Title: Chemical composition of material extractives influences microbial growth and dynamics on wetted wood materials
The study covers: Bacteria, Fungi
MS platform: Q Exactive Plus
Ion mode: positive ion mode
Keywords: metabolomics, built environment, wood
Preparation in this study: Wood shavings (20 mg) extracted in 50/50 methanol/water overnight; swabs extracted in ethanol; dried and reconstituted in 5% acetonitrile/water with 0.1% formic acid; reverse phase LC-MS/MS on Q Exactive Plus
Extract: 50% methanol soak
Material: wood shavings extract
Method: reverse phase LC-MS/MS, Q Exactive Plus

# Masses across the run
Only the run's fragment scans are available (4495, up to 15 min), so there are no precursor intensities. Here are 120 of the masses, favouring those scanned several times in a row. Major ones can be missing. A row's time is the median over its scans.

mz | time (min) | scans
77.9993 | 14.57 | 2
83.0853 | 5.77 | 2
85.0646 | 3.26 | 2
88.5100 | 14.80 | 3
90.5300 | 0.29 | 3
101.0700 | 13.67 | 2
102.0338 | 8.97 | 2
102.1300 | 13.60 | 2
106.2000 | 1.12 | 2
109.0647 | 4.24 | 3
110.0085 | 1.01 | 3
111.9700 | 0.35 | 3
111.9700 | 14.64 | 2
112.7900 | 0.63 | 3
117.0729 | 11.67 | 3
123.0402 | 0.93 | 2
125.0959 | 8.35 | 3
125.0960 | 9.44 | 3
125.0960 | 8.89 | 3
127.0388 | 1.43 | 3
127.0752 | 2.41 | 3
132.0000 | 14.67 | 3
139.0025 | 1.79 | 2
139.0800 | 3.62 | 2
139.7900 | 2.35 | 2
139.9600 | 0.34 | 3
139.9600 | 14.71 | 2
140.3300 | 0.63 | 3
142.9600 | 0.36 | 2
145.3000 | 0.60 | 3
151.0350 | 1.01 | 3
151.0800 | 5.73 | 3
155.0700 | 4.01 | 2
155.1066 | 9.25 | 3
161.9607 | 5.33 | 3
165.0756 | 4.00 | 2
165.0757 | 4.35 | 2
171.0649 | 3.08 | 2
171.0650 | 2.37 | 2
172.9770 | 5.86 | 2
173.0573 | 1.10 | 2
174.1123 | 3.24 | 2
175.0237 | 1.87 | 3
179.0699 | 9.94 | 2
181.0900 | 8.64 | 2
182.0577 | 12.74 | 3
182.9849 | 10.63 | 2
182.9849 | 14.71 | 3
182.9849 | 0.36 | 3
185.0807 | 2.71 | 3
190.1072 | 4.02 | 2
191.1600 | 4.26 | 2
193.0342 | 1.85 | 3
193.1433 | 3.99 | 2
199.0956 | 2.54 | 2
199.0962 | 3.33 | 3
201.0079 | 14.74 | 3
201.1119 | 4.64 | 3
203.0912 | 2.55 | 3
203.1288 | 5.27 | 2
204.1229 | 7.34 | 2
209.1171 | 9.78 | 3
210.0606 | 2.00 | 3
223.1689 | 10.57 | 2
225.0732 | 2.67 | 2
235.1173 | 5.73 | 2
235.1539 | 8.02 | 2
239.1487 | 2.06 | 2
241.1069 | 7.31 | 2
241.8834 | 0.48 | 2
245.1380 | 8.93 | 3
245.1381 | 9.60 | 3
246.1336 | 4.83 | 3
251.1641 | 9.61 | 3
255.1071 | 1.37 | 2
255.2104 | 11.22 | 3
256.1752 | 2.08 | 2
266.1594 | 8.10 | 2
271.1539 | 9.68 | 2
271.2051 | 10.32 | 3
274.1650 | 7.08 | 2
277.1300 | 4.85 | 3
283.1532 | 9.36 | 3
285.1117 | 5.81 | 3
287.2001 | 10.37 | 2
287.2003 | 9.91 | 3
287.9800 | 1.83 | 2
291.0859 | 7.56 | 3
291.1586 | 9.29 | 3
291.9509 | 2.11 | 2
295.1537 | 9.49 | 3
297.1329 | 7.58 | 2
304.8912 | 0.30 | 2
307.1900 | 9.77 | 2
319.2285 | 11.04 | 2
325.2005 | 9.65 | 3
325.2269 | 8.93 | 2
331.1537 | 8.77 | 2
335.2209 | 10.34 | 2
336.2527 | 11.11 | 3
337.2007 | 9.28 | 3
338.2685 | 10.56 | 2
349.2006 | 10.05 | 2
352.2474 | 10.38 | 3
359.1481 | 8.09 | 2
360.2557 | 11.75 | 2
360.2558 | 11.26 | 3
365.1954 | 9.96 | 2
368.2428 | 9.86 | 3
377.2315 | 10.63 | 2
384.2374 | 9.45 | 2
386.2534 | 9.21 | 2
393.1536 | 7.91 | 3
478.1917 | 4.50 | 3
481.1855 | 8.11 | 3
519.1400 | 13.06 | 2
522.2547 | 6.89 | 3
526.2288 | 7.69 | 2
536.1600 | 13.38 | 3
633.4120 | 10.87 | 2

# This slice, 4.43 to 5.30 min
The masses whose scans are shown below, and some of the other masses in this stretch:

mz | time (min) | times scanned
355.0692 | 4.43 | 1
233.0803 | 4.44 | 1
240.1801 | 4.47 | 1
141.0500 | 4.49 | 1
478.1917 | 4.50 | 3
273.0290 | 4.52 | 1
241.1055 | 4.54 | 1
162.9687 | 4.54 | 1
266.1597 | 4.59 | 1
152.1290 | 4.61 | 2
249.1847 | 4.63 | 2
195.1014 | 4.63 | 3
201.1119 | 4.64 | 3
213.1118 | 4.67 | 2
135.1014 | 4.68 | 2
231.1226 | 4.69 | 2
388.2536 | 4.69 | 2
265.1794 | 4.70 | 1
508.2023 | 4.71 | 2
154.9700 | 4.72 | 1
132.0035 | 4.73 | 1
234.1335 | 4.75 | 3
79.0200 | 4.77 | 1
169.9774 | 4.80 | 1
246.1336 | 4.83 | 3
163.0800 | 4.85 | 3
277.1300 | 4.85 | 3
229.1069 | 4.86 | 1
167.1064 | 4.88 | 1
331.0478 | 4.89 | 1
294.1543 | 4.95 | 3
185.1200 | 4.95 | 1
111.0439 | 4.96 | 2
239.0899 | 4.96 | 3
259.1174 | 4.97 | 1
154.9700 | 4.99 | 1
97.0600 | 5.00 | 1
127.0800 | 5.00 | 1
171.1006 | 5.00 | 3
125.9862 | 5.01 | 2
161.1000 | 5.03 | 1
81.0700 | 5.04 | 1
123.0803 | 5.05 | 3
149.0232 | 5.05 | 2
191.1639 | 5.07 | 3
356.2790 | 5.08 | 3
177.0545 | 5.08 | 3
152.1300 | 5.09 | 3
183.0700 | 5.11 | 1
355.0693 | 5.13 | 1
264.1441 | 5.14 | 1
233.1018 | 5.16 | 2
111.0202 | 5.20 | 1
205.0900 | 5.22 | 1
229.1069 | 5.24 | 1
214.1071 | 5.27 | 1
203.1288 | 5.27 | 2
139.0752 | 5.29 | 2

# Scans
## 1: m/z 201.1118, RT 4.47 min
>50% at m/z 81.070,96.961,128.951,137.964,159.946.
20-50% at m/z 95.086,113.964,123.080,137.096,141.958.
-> Ion C10H17O4+, likely [M+H]+ of C10H16O4; structure open. Some main peaks are unassigned, so the spectrum may be mixed.

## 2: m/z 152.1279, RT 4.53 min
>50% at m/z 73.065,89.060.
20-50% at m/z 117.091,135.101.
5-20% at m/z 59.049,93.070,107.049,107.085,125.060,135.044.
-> [M+NH4]+ of C6H14O3; best candidate, uncertain: 2-(2-Ethoxyethoxy)ethanol, CCOCCOCCO. Class: Organooxygen compounds.
Possible structures for C6H14O3 [M+NH4]+ (probability): 2-(2-Ethoxyethoxy)ethanol, CCOCCOCCO (0.50); other (0.50)
Peaks: m/z 59.049 C3H7O+; m/z 73.065 C4H9O+; m/z 89.060 C4H9O2+; m/z 117.091 C6H13O2+ (loss of H2O + NH3); m/z 135.101 C6H15O3+ (loss of NH3)

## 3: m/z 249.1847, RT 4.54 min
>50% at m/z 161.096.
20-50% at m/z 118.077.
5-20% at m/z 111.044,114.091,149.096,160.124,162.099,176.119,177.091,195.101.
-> Composition C16H25O2+; not identified further. Possibly formed in the source.
Peaks: m/z 111.044 C6H7O2+; m/z 118.077 C9H10+•; m/z 149.096 C10H13O+; m/z 161.096 C11H13O+ (loss of C5H12O); m/z 177.091 C11H13O2+ (loss of C5H12)

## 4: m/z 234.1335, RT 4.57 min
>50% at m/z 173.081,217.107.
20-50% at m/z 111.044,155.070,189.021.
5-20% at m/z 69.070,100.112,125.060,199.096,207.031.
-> Composition C10H20NO5+; not identified further.
Peaks: m/z 69.070 C5H9+; m/z 111.044 C6H7O2+; m/z 125.060 C7H9O2+; m/z 155.070 C8H11O3+; m/z 173.081 C8H13O4+ (loss of C2H7NO); m/z 199.096 C10H15O4+ (loss of H2O + NH3); m/z 217.107 C10H17O5+ (loss of NH3)

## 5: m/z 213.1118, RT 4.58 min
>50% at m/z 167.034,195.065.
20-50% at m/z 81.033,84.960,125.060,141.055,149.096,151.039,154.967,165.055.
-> Ion C11H17O4+, likely [M+H]+ of C11H16O4; structure open.
Peaks: m/z 81.033 C5H5O+; m/z 125.060 C7H9O2+ (loss of C4H8O2); m/z 141.055 C7H9O3+ (loss of C4H8O); m/z 149.096 C10H13O+ (loss of CH2O2 + H2O); m/z 151.039 C8H7O3+; m/z 165.055 C9H9O3+

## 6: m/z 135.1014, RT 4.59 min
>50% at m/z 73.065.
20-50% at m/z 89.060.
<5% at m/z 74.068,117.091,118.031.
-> Composition C6H15O3+; not identified further. Class: Organooxygen compounds.
Peaks: m/z 73.065 C4H9O+ (loss of C2H6O2); m/z 89.060 C4H9O2+ (loss of C2H6O)

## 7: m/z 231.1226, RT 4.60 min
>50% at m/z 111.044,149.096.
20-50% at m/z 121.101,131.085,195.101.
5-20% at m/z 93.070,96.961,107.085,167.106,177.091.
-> Ion C11H19O5+, likely [M+H]+ of C11H18O5; structure open.
Possible structures for C11H18O5 [M+H]+ (probability): 6-oxoundecanedioic acid, O=C(O)CCCCC(=O)CCCCC(=O)O (0.10); other (0.90)
Peaks: m/z 93.070 C7H9+; m/z 107.085 C8H11+; m/z 111.044 C6H7O2+; m/z 121.101 C9H13+; m/z 131.085 C10H11+; m/z 149.096 C10H13O+; m/z 167.106 C10H15O2+ (loss of CH2O2 + H2O); m/z 177.091 C11H13O2+ (loss of 3 H2O); m/z 195.101 C11H15O3+ (loss of 2 H2O)

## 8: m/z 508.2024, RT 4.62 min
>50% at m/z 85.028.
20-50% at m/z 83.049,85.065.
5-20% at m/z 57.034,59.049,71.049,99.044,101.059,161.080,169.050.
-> Ion C21H34NO13+, likely [M+NH4]+ of C21H30O13; structure open.
Possible structures for C21H30O13 [M+NH4]+ (probability): COC(=O)c1ccc(OC2OC(CO)C(O)C(O)C2OC2OC(C)C(O)C(OC)C2O)c(O)c1 (0.11); COc1cc(C(=O)O)ccc1OC1OC(CO)C(O)C(O)C1OC1OC(C)C(O)C(OC)C1O (in silico) (0.10); other (0.79)
Peaks: m/z 57.034 C3H5O+; m/z 59.049 C3H7O+; m/z 71.049 C4H7O+; m/z 83.049 C5H7O+; m/z 85.028 C4H5O2+; m/z 85.065 C5H9O+; m/z 99.044 C5H7O2+; m/z 101.059 C5H9O2+; m/z 161.080 C7H13O4+; m/z 169.050 C8H9O4+

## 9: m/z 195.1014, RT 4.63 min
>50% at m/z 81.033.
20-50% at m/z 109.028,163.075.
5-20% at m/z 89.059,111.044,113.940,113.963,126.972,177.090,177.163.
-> Composition C11H15O3+; not identified further. Possibly formed in the source.
Peaks: m/z 81.033 C5H5O+; m/z 109.028 C6H5O2+ (loss of C5H10O); m/z 111.044 C6H7O2+ (loss of C5H8O); m/z 163.075 C10H11O2+ (loss of CH4O); m/z 177.090 C11H13O2+ (loss of H2O)

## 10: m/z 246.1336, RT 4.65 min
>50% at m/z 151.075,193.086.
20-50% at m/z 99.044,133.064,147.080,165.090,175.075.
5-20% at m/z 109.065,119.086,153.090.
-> Ion C11H20NO5+, likely [M+NH4]+ of C11H16O5; structure open.
Peaks: m/z 99.044 C5H7O2+; m/z 109.065 C7H9O+; m/z 119.086 C9H11+; m/z 133.064 C9H9O+; m/z 147.080 C10H11O+; m/z 151.075 C9H11O2+; m/z 153.090 C9H13O2+ (loss of C2H7NO3); m/z 165.090 C10H13O2+; m/z 175.075 C11H11O2+; m/z 193.086 C11H13O3+ (loss of 2 H2O + NH3)

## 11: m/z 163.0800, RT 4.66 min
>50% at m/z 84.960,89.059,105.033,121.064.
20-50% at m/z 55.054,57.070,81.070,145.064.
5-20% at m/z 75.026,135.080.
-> Low-mass fragments fit 89.059 C4H9O2+, 57.070 C4H9+, 55.054 C4H7+. Formula: undetermined. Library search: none.

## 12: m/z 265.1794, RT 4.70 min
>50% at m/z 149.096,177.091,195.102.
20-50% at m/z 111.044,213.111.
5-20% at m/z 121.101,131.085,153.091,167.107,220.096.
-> Composition C16H25O3+; not identified further.
Peaks: m/z 111.044 C6H7O2+; m/z 121.101 C9H13+; m/z 131.085 C10H11+; m/z 149.096 C10H13O+; m/z 153.091 C9H13O2+; m/z 167.107 C10H15O2+ (loss of C6H10O); m/z 177.091 C11H13O2+ (loss of C5H12O); m/z 195.102 C11H15O3+ (loss of C5H10)

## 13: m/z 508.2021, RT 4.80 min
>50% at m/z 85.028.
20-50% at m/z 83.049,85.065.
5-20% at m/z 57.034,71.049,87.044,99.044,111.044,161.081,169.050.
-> Ion C21H34NO13+, likely [M+NH4]+ of C21H30O13; structure open.
Possible structures for C21H30O13 [M+NH4]+ (probability): COC(=O)c1ccc(OC2OC(CO)C(O)C(O)C2OC2OC(C)C(O)C(OC)C2O)c(O)c1 (0.11); COc1cc(C(=O)O)ccc1OC1OC(CO)C(O)C(O)C1OC1OC(C)C(O)C(OC)C1O (in silico) (0.10); other (0.79)
Peaks: m/z 57.034 C3H5O+; m/z 71.049 C4H7O+; m/z 83.049 C5H7O+; m/z 85.028 C4H5O2+; m/z 85.065 C5H9O+; m/z 87.044 C4H7O2+; m/z 99.044 C5H7O2+; m/z 111.044 C6H7O2+; m/z 161.081 C7H13O4+; m/z 169.050 C8H9O4+

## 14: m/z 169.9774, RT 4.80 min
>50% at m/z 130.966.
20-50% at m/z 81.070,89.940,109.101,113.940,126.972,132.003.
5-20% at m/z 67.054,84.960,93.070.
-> Probably not a sample metabolite as such: iron adduct ion, FeC4H6N2O2+.

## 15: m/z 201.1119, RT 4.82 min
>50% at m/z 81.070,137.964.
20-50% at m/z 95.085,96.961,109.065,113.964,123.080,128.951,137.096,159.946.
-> Ion C10H17O4+, likely [M+H]+ of C10H16O4; structure open.

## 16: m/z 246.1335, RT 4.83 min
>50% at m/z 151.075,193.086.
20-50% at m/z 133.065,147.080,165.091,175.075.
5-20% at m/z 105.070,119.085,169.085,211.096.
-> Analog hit: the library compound | CCCCCCC(C(=O)O)C(O)CC(=O)O | [M+NH4]+ | delta -4.0313 | -H4. (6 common, 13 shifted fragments) So [M+NH4]+ of C11H16O5. The formula is firmer than the structure.
Peaks: m/z 105.070 C8H9+; m/z 119.085 C9H11+; m/z 133.065 C9H9O+; m/z 147.080 C10H11O+; m/z 151.075 C9H11O2+; m/z 165.091 C10H13O2+; m/z 169.085 C9H13O3+ (loss of C2H7NO2); m/z 175.075 C11H11O2+; m/z 193.086 C11H13O3+ (loss of 2 H2O + NH3); m/z 211.096 C11H15O4+ (loss of H2O + NH3)

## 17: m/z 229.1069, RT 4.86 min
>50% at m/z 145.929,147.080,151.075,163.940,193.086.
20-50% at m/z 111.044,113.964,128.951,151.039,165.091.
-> This mass peaks at the same time as that of scan 10, and together they fit one molecule, C11H16O5, as [M+NH4]+ there and [M+H]+ here. So this ion is probably C11H17O5+.
Peaks: m/z 111.044 C6H7O2+; m/z 147.080 C10H11O+; m/z 151.039 C8H7O3+; m/z 151.075 C9H11O2+ (loss of C2H6O3); m/z 165.091 C10H13O2+ (loss of CH2O2 + H2O); m/z 193.086 C11H13O3+ (loss of 2 H2O)

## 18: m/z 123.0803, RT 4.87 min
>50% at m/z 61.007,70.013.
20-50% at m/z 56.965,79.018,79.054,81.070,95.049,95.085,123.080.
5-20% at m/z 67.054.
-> Ion C8H11O+, likely [M+H]+ of C8H10O; structure open.
Possible structures for C8H10O [M+H]+ (probability): 1-Phenylethanol, CC(O)c1ccccc1 (0.05); 2-Methylbenzyl alcohol, Cc1ccccc1CO (0.05); 3-methylbenzyl alcohol, Cc1cccc(CO)c1 (0.04); other (0.86)
Peaks: m/z 67.054 C5H7+ (loss of C3H4O); m/z 79.018 C5H3O+ (loss of C3H8); m/z 79.054 C6H7+ (loss of C2H4O); m/z 81.070 C6H9+ (loss of C2H2O); m/z 95.049 C6H7O+ (loss of C2H4); m/z 95.085 C7H11+ (loss of CO); m/z 123.080 C8H11O+ (precursor)

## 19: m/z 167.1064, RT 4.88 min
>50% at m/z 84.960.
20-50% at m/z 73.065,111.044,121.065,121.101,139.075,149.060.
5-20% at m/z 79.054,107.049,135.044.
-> Composition C10H15O2+; not identified further.
Possible structures for C10H14O2 [M+H]+ (probability): Nepetalactone, CC1=COC(=O)C2C(C)CCC12 (0.24); Perilla ketone, CC(C)CCC(=O)c1ccoc1 (0.13); 2-Hexanoylfuran, CCCCCC(=O)c1ccco1 (0.06); 5,5-dimethyl-2,3,4,6-tetrahydrocyclopenta[b]pyran-7-one, CC1(C)CC(=O)C2=C1CCCO2 (0.04); other (0.53)
Peaks: m/z 73.065 C4H9O+ (loss of C6H6O); m/z 79.054 C6H7+ (loss of C4H8O2); m/z 107.049 C7H7O+ (loss of C3H8O); m/z 111.044 C6H7O2+ (loss of C4H8); m/z 121.065 C8H9O+ (loss of C2H6O); m/z 121.101 C9H13+ (loss of CH2O2); m/z 139.075 C8H11O2+ (loss of C2H4)

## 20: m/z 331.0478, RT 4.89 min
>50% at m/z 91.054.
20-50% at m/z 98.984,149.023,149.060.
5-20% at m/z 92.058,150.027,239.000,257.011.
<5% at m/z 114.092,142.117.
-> Low-mass fragments fit 91.054 C7H7+. Ranked ion formulas (unconfirmed): C16H12ClN2O4+ 0.13. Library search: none.

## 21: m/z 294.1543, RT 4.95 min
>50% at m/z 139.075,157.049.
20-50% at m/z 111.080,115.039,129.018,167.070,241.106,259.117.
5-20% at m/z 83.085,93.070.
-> Composition C12H24NO7+; not identified further. This ion alone may not settle the call.
Peaks: m/z 83.085 C6H11+; m/z 93.070 C7H9+; m/z 111.080 C7H11O+; m/z 115.039 C5H7O3+; m/z 129.018 C5H5O4+; m/z 139.075 C8H11O2+; m/z 157.049 C7H9O4+; m/z 167.070 C9H11O3+; m/z 241.106 C12H17O5+ (loss of 2 H2O + NH3); m/z 259.117 C12H19O6+ (loss of H2O + NH3)

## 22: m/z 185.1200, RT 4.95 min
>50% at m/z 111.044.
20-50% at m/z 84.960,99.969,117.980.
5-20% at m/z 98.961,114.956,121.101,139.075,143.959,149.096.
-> Formula: undetermined. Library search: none.

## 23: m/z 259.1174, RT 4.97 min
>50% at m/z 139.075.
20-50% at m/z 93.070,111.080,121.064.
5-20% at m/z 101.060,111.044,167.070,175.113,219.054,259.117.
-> Composition C12H19O6+; not identified further.
Possible structures for C12H18O6 [M+H]+ (probability): Citrantifidiene, CC(=O)OC(=CC=C(CCO)OC(C)=O)CCO (0.16); (10-acetyloxy-1,6-dioxaspiro[4.5]decan-8-yl) acetate, CC(=O)OC1COC2(CCCO2)C(OC(C)=O)C1 (0.05); dimethyl 5,6-dioxodecanedioate, COC(=O)CCCC(=O)C(=O)CCCC(=O)OC (0.05); other (0.74)
Peaks: m/z 93.070 C7H9+; m/z 101.060 C5H9O2+; m/z 111.044 C6H7O2+; m/z 111.080 C7H11O+; m/z 121.064 C8H9O+; m/z 139.075 C8H11O2+; m/z 167.070 C9H11O3+ (loss of C3H8O3); m/z 259.117 C12H19O6+ (precursor)

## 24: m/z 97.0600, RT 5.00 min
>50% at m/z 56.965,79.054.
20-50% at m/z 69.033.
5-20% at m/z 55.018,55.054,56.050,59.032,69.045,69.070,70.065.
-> Formula: undetermined. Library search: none.

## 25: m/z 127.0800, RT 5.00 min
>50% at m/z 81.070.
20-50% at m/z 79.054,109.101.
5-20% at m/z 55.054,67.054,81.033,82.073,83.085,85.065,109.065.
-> Formula: undetermined. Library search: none.

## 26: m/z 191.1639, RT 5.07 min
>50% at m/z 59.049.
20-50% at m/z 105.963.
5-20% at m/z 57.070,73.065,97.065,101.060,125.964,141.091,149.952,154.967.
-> Ion C10H23O3+, likely [M+H]+ of C10H22O3; structure open.
Possible structures for C10H22O3 [M+H]+ (probability): 1-(1-butoxypropan-2-yloxy)propan-2-ol, CCCCOCC(C)OCC(C)O (0.18); 2-(2-butoxypropoxy)propan-1-ol, CCCCOC(C)COC(C)CO (0.05); other (0.77)
Peaks: m/z 57.070 C4H9+; m/z 59.049 C3H7O+; m/z 73.065 C4H9O+; m/z 97.065 C6H9O+; m/z 101.060 C5H9O2+

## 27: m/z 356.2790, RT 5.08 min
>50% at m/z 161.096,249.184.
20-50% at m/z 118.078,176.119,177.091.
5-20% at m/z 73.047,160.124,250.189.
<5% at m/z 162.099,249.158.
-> [M+NH4]+ of C20H34O4; best candidate, uncertain: 1,4-bis(2-tert-butylperoxypropan-2-yl)benzene, CC(C)(C)OOC(C)(C)c1ccc(C(C)(C)OOC(C)(C)C)cc1.
Possible structures for C20H34O4 [M+NH4]+ (probability): 1,4-bis(2-tert-butylperoxypropan-2-yl)benzene, CC(C)(C)OOC(C)(C)c1ccc(C(C)(C)OOC(C)(C)C)cc1 (0.57); other (0.43)
Peaks: m/z 118.078 C9H10+•; m/z 161.096 C11H13O+; m/z 176.119 C12H16O+•; m/z 177.091 C11H13O2+

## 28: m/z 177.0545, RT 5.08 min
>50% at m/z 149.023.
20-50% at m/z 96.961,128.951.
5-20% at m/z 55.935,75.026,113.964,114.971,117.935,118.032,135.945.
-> [M+H-H2O]+ of C10H10O4; best candidate, uncertain: Monoethyl phthalate, CCOC(=O)c1ccccc1C(=O)O. Some main peaks are unassigned, so the spectrum may be mixed.

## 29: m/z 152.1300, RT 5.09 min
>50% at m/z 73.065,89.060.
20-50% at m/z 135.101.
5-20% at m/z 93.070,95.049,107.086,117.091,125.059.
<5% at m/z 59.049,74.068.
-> Low-mass fragments fit 107.086 C8H11+, 93.070 C7H9+. Formula: undetermined. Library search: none.

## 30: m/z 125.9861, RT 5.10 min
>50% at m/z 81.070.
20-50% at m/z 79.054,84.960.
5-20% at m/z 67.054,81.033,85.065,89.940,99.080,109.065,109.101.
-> Formula: undetermined. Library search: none.

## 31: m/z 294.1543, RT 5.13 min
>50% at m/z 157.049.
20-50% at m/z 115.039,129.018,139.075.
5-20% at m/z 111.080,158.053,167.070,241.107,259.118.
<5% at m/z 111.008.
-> Likely Triethyl citrate, CCOC(=O)CC(O)(CC(=O)OCC)C(=O)OCC (C12H20O7, [M+NH4]+).
Possible structures for C12H20O7 [M+NH4]+ (probability): Triethyl citrate, CCOC(=O)CC(O)(CC(=O)OCC)C(=O)OCC (0.84); other (0.16)
Peaks: m/z 111.080 C7H11O+; m/z 115.039 C5H7O3+; m/z 129.018 C5H5O4+; m/z 139.075 C8H11O2+; m/z 157.049 C7H9O4+; m/z 167.070 C9H11O3+; m/z 241.107 C12H17O5+ (loss of 2 H2O + NH3); m/z 259.118 C12H19O6+ (loss of H2O + NH3)

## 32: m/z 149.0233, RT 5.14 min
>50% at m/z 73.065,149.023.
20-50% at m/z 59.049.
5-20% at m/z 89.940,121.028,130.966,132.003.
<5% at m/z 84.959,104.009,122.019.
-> Ion formula probably C8H5O3+. Possibly formed in the source.

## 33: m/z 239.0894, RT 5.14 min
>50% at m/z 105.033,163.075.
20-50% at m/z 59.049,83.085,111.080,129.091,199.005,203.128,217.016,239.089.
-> Ion C10H16NaO5+, likely [M+Na]+ of C10H16O5; structure open. This ion alone may not settle the call.
Peaks: m/z 59.049 C3H7O+; m/z 83.085 C6H11+; m/z 105.033 C7H5O+; m/z 111.080 C7H11O+; m/z 129.091 C7H13O2+; m/z 163.075 C10H11O2+; m/z 239.089 C10H16NaO5+ (precursor)

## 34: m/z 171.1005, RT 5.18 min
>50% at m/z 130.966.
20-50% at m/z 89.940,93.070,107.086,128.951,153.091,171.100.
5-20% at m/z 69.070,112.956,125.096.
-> Ion formula probably C9H15O3+. This scan alone may not settle the call.

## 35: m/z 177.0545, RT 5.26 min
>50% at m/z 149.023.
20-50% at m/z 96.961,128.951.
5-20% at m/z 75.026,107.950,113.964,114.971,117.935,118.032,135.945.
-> Ion formula probably C10H9O3+. Possibly formed in the source. Some main peaks are unassigned, so the spectrum may be mixed.

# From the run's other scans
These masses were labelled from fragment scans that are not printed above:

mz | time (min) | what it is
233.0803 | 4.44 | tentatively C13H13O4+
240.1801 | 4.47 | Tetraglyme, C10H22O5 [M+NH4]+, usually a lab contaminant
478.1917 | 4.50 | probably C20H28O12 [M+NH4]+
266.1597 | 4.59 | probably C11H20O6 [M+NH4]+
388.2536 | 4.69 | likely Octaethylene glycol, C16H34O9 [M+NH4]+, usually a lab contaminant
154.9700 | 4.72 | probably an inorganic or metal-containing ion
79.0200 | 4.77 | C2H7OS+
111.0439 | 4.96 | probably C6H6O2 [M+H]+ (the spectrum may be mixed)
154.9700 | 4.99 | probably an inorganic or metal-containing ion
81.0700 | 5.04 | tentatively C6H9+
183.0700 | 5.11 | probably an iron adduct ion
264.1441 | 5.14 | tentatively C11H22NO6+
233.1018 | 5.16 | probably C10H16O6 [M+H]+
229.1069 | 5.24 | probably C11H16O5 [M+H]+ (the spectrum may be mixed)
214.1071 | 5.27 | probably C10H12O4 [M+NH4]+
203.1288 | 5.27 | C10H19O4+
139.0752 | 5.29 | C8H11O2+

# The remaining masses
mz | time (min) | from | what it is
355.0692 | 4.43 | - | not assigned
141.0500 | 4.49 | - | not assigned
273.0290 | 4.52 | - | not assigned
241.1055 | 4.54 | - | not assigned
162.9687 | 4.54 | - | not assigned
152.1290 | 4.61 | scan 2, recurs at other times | tentatively 2-(2-Ethoxyethoxy)ethanol, C6H14O3 [M+NH4]+, usually a lab contaminant (perhaps background, or a peak's tail)
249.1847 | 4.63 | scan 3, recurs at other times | C16H25O2+ (perhaps background, or a peak's tail)
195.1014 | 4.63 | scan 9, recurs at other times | C11H15O3+ (perhaps background, or a peak's tail)
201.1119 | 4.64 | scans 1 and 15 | probably C10H16O4 [M+H]+ (the spectrum may be mixed)
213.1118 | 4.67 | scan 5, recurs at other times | probably C11H16O4 [M+H]+ (perhaps background, or a peak's tail)
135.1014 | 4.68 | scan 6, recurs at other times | C6H15O3+ (perhaps background, or a peak's tail)
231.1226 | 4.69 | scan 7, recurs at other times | probably C11H18O5 [M+H]+ (perhaps background, or a peak's tail)
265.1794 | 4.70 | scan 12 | C16H25O3+
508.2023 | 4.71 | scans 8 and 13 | probably C21H30O13 [M+NH4]+
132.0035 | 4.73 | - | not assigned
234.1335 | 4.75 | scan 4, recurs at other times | C10H20NO5+ (perhaps background, or a peak's tail)
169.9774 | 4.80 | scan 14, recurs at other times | probably an iron adduct ion (perhaps background, or a peak's tail)
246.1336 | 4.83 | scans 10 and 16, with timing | probably [M+NH4]+ of the molecule that gives 229.1069 (C11H16O5)
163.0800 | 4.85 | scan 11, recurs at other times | not assigned (perhaps background, or a peak's tail)
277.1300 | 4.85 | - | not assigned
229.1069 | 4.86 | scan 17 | probably C11H16O5 [M+H]+
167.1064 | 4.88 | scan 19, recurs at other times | C10H15O2+ (perhaps background, or a peak's tail)
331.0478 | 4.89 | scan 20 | not assigned
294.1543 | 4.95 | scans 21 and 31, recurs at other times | likely Triethyl citrate, C12H20O7 [M+NH4]+, usually a lab contaminant (perhaps background, or a peak's tail)
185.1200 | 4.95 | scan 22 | not assigned
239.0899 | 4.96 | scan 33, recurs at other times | probably C10H16O5 [M+Na]+ (perhaps background, or a peak's tail)
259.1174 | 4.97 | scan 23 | C12H19O6+
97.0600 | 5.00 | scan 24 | not assigned
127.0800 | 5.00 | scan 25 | not assigned
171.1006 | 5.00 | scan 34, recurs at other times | tentatively C9H15O3+ (perhaps background, or a peak's tail)
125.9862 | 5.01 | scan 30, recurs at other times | not assigned (perhaps background, or a peak's tail)
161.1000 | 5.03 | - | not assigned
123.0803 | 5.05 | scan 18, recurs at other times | probably C8H10O [M+H]+ (perhaps background, or a peak's tail)
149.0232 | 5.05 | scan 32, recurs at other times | tentatively C8H5O3+ (perhaps background, or a peak's tail)
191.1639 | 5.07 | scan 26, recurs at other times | probably C10H22O3 [M+H]+ (perhaps background, or a peak's tail)
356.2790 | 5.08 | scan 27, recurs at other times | tentatively 1,4-bis(2-tert-butylperoxypropan-2-yl)benzene, C20H34O4 [M+NH4]+, usually a lab contaminant (perhaps background, or a peak's tail)
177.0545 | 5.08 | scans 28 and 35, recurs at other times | tentatively Monoethyl phthalate, C10H10O4 [M+H-H2O]+ (the spectrum may be mixed), usually a lab contaminant (perhaps background, or a peak's tail)
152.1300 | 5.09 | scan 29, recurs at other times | not assigned (perhaps background, or a peak's tail)
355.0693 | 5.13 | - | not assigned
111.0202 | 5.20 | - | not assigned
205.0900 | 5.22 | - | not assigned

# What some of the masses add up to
- At 4.86 min, 2 masses probably come from one molecule, C11H16O5: 229.1069 [M+H]+ and 246.1336 [M+NH4]+.